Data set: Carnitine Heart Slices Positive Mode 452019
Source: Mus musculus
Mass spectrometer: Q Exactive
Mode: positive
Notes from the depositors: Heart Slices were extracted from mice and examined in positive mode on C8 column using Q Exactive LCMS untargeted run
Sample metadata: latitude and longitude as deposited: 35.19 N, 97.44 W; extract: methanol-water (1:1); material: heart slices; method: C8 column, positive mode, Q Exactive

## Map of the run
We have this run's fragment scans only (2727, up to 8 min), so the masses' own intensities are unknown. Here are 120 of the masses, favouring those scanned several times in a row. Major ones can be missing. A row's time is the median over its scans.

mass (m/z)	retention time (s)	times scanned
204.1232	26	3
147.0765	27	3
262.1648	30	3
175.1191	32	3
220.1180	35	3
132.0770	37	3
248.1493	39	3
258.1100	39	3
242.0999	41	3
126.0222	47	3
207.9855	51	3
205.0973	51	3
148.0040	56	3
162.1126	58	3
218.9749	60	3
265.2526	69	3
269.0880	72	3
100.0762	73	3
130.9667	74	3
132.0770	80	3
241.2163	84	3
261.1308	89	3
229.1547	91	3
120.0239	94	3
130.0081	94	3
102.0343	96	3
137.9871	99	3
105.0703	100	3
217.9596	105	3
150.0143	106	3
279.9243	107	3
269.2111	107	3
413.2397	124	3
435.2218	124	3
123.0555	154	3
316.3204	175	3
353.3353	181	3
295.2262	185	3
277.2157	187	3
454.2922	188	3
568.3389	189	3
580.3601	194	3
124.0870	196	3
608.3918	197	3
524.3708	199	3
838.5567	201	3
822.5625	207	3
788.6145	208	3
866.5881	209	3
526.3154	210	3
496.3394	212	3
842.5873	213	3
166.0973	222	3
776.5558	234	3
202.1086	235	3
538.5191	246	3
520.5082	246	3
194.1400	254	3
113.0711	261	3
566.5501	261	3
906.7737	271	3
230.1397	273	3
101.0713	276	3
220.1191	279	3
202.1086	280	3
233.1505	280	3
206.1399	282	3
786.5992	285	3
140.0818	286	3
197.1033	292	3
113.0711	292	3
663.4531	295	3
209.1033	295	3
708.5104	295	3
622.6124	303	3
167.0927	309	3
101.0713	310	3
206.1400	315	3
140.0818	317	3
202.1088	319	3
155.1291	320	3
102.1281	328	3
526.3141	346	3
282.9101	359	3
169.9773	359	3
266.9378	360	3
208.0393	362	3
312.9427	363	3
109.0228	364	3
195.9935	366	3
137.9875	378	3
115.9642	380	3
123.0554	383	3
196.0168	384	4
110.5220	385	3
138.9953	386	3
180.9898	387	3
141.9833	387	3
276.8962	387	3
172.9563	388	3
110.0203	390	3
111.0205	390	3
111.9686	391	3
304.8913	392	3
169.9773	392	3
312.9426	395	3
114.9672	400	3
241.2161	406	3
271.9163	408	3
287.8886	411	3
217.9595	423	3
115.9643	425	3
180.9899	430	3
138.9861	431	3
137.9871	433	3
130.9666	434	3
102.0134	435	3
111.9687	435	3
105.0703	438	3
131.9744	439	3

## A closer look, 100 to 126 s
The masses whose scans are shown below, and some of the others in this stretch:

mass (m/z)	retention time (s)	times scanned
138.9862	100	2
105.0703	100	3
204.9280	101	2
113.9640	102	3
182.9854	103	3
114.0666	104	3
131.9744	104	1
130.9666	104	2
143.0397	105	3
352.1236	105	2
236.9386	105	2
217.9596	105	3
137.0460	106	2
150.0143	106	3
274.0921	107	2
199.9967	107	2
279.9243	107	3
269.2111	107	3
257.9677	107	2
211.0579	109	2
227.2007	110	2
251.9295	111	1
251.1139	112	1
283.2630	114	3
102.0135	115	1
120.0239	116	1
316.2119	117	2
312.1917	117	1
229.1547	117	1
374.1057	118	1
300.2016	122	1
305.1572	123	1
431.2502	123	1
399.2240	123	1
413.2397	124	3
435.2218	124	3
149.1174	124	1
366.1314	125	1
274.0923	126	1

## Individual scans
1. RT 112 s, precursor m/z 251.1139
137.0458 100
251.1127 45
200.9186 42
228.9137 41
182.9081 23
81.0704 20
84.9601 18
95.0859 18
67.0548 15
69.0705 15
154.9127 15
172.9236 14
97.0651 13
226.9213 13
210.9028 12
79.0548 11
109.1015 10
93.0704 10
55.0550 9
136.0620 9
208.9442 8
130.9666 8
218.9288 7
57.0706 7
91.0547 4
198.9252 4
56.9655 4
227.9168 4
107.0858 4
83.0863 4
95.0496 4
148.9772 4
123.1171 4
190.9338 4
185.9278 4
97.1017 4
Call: Best ion formula, uncertain: C11H15N4O3+. This scan alone may not settle the call. Confidence 0.72.
Assigned peaks: 251.1127 C11H15N4O3+ precursor | 137.0458 C5H5N4O+ | 109.1015 C8H13+ | 107.0858 C8H11+ | 97.0651 C6H9O+ | 95.0859 C7H11+ | 93.0704 C7H9+ | 91.0547 C7H7+ | 83.0863 C6H11+ | 81.0704 C6H9+ | 79.0548 C6H7+ | 69.0705 C5H9+ | 67.0548 C5H7+ | 57.0706 C4H9+ | 55.0550 C4H7+

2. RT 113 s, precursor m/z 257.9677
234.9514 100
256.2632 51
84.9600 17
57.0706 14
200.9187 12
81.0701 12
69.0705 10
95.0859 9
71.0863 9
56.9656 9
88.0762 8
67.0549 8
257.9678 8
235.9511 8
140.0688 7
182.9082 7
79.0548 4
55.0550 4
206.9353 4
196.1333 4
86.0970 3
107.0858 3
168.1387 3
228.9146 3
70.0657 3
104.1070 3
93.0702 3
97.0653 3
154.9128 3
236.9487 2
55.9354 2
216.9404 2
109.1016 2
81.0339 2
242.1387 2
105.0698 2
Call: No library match. No formula scored well. Low-mass fragments fit 57.0706 C4H9+.

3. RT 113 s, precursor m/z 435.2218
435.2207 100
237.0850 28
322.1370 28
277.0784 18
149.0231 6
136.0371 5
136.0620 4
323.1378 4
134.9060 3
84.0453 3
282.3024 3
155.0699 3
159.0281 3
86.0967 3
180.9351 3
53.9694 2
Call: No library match. No formula scored well. Low-mass fragments fit 136.0620 C5H6N5+, 86.0967 C5H12N+, 84.0453 C4H6NO+.

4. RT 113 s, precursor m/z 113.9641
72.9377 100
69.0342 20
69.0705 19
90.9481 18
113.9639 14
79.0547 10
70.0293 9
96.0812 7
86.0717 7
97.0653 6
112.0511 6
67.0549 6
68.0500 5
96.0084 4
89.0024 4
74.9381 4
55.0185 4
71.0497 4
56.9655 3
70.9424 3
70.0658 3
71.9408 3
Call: Probably not a sample metabolite as such: iron adduct ion, FeC2H4NO+. This scan alone may not settle the call. Confidence 0.90.

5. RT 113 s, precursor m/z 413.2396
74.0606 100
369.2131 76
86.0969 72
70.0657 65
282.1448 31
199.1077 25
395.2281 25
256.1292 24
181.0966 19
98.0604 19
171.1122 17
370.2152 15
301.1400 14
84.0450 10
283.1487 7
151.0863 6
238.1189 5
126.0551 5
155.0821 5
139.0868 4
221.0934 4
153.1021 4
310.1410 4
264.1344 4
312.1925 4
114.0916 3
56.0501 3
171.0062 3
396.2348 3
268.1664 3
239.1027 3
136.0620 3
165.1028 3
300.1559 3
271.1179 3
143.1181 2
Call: Best ion formula, uncertain: C19H33N4O6+. Confidence 0.59.
Assigned peaks: 369.2131 C17H29N4O5+ loss of C2H4O | 310.1410 C14H20N3O5+ | 301.1400 C13H21N2O6+ | 282.1448 C13H20N3O4+ | 256.1292 C11H18N3O4+ | 238.1189 C11H16N3O3+ | 221.0934 C11H13N2O3+ | 199.1077 C9H15N2O3+ | 155.0821 C7H11N2O2+ | 153.1021 C8H13N2O+ | 151.0863 C8H11N2O+ | 139.0868 C7H11N2O+ | 126.0551 C6H8NO2+ | 98.0604 C5H8NO+ | 86.0969 C5H12N+ | 84.0450 C4H6NO+ | 74.0606 C3H8NO+ | 70.0657 C4H8N+

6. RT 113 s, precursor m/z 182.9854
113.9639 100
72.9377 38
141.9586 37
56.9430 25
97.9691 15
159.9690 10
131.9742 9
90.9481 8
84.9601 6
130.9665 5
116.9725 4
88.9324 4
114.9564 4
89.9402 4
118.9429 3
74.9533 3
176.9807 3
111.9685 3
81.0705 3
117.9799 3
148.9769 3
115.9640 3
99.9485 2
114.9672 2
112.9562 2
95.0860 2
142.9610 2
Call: Likely inorganic or metal-containing ion. Confidence 0.80.

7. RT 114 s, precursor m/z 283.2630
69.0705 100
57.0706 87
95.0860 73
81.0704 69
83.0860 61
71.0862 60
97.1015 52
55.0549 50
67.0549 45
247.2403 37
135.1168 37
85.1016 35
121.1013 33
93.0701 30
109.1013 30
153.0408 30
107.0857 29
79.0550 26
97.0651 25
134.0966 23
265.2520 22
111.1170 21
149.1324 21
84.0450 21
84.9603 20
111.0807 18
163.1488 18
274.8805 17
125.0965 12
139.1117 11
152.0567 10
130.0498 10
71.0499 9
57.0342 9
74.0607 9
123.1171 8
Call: C18H35O2+; most likely C18H34O2 as [M+H]+. No structure assigned. Confidence 0.82. Likely class: Fatty Acyls.
Assigned peaks: 149.1324 C11H17+ | 139.1117 C9H15O+ | 135.1168 C10H15+ | 125.0965 C8H13O+ | 123.1171 C9H15+ | 121.1013 C9H13+ | 111.1170 C8H15+ | 111.0807 C7H11O+ | 109.1013 C8H13+ | 107.0857 C8H11+ | 97.1015 C7H13+ | 97.0651 C6H9O+ | 95.0860 C7H11+ | 93.0701 C7H9+ | 85.1016 C6H13+ | 83.0860 C6H11+ | 81.0704 C6H9+ | 79.0550 C6H7+ | 71.0862 C5H11+ | 71.0499 C4H7O+ | 69.0705 C5H9+ | 67.0549 C5H7+ | 57.0706 C4H9+ | 57.0342 C3H5O+ | 55.0549 C4H7+

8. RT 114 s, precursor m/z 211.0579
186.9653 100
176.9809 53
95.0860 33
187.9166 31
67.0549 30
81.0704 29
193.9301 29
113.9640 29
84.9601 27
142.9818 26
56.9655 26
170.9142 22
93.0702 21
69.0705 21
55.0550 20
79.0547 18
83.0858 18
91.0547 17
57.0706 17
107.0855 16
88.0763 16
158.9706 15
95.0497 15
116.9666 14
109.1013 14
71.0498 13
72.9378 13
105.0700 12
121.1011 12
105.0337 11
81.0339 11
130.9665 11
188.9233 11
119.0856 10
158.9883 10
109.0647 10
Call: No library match. No formula scored well. Low-mass fragments fit 95.0497 C6H7O+, 83.0858 C6H11+, 81.0704 C6H9+, 81.0339 C5H5O+, 79.0547 C6H7+, 71.0498 C4H7O+, 69.0705 C5H9+, 67.0549 C5H7+, 57.0706 C4H9+, 55.0550 C4H7+.

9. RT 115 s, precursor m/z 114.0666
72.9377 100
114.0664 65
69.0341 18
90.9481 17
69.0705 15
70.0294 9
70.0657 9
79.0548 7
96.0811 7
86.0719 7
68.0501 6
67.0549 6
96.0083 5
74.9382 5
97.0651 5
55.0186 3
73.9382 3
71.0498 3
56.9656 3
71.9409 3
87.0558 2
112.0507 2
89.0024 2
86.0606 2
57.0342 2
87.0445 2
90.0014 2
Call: Best ion formula, uncertain: C4H8N3O+.

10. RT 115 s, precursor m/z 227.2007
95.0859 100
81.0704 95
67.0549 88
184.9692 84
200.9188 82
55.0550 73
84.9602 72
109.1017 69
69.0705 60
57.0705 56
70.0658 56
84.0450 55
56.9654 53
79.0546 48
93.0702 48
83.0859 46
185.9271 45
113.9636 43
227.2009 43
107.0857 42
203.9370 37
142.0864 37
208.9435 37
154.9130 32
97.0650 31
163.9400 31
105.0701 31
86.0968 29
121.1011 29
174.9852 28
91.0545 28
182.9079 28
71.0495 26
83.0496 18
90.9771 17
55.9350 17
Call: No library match. No formula scored well. Low-mass fragments fit 109.1017 C8H13+, 97.0650 C6H9O+, 95.0859 C7H11+, 83.0859 C6H11+, 83.0496 C5H7O+, 81.0704 C6H9+, 71.0495 C4H7O+, 69.0705 C5H9+, 67.0549 C5H7+, 57.0705 C4H9+, 55.0550 C4H7+.

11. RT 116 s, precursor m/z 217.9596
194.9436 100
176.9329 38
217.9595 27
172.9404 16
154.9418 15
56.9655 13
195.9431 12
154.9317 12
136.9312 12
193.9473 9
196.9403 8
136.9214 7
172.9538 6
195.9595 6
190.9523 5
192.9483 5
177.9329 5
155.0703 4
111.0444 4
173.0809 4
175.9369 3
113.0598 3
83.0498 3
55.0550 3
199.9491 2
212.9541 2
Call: Likely inorganic or metal-containing ion. Confidence 0.80.

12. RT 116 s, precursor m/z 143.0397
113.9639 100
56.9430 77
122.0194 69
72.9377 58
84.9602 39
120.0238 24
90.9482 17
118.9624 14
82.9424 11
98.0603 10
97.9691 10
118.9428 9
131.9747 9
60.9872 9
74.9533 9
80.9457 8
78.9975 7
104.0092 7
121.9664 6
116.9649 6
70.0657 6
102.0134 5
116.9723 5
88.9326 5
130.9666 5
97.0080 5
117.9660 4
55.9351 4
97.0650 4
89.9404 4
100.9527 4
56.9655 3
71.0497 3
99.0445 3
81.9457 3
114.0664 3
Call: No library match. No formula scored well. Low-mass fragments fit 98.0603 C5H8NO+, 70.0657 C4H8N+.

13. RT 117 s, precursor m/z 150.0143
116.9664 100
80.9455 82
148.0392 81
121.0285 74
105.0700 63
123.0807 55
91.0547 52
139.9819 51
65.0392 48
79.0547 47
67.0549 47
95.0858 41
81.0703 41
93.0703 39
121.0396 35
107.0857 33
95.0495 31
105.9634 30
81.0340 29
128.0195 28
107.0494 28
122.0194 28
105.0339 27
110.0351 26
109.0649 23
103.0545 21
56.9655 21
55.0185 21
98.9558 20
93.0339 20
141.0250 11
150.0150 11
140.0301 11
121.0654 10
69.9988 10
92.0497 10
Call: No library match. No formula scored well. Losses from the precursor: CO to 122.0194.

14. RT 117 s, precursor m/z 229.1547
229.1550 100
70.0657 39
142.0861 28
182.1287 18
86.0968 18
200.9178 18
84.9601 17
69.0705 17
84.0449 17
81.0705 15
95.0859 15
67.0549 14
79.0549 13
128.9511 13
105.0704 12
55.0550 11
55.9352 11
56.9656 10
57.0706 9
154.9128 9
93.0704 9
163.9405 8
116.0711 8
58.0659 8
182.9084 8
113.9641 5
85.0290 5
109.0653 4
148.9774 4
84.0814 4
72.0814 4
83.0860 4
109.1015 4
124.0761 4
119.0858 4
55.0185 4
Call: Best ion formula, uncertain: C11H21N2O3+. Confidence 0.75.
Assigned peaks: 229.1550 C11H21N2O3+ precursor | 142.0861 C7H12NO2+ loss of C4H9NO | 124.0761 C7H10NO+ | 119.0858 C9H11+ | 116.0711 C5H10NO2+ | 109.1015 C8H13+ | 109.0653 C7H9O+ | 105.0704 C8H9+ | 95.0859 C7H11+ | 93.0704 C7H9+ | 86.0968 C5H12N+ | 85.0290 C4H5O2+ | 84.0814 C5H10N+ | 84.0449 C4H6NO+ | 83.0860 C6H11+ | 81.0705 C6H9+ | 79.0549 C6H7+ | 72.0814 C4H10N+ | 70.0657 C4H8N+ | 69.0705 C5H9+ | 67.0549 C5H7+ | 58.0659 C3H8N+ | 57.0706 C4H9+ | 55.0550 C4H7+ | 55.0185 C3H3O+

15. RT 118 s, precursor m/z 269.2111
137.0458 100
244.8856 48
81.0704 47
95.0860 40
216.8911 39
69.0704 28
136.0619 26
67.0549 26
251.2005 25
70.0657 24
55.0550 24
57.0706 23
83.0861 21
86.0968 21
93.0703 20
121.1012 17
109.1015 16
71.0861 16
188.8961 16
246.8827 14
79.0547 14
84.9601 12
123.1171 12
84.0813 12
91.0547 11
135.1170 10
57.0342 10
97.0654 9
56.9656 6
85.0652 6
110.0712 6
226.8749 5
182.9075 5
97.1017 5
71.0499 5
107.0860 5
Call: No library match. No formula scored well. Losses from the precursor: H2O to 251.2005. Low-mass fragments fit 135.1170 C10H15+, 123.1171 C9H15+, 121.1012 C9H13+, 109.1015 C8H13+, 97.0654 C6H9O+, 95.0860 C7H11+, 93.0703 C7H9+, 85.0652 C5H9O+, 83.0861 C6H11+, 81.0704 C6H9+, 79.0547 C6H7+, 71.0861 C5H11+, 69.0704 C5H9+, 67.0549 C5H7+, 57.0706 C4H9+, 57.0342 C3H5O+, 55.0550 C4H7+.

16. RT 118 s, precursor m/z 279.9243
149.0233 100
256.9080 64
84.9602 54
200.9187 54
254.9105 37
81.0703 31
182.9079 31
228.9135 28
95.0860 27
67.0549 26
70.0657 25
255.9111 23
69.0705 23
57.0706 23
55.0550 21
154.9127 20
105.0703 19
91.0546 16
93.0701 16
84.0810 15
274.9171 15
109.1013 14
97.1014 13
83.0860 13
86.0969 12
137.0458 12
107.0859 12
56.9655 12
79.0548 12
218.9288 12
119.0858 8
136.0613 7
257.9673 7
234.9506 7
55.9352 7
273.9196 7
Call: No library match. No formula scored well. Low-mass fragments fit 79.0548 C6H7+, 70.0657 C4H8N+, 69.0705 C5H9+, 67.0549 C5H7+, 57.0706 C4H9+, 55.0550 C4H7+.

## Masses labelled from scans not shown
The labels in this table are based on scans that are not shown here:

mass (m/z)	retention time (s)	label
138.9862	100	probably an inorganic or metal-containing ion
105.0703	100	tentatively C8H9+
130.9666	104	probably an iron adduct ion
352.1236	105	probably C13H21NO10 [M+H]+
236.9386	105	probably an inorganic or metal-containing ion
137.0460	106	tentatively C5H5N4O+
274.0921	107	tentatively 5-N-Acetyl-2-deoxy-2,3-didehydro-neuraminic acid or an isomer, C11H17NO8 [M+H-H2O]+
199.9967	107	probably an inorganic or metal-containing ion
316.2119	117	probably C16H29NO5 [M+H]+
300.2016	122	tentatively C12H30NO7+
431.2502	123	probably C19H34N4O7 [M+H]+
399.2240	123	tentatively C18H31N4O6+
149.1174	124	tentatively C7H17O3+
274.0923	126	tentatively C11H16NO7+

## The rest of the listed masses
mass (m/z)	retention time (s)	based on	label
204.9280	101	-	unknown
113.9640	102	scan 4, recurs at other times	probably an iron adduct ion (perhaps background, or a peak's tail)
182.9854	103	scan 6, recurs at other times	probably an inorganic or metal-containing ion (perhaps background, or a peak's tail)
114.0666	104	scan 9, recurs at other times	tentatively C4H8N3O+ (perhaps background, or a peak's tail)
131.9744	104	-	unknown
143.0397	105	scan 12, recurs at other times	unknown (perhaps background, or a peak's tail)
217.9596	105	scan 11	probably an inorganic or metal-containing ion
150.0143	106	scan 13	unknown
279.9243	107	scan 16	unknown
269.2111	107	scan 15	unknown
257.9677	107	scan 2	unknown
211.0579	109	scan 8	unknown
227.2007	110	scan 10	unknown
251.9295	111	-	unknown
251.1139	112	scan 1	tentatively C11H15N4O3+
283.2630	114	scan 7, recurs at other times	probably C18H34O2 [M+H]+ (perhaps background, or a peak's tail)
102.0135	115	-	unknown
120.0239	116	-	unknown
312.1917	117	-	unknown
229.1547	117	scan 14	tentatively C11H21N2O3+
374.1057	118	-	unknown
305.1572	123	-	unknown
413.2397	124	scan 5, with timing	probably [M+H-H2O]+ of the molecule that gives 431.2502 (C19H34N4O7)
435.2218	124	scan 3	unknown
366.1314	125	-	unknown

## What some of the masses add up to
- At 123 s, 2 masses probably come from one molecule, C19H34N4O7: 431.2502 [M+H]+ and 413.2397 [M+H-H2O]+.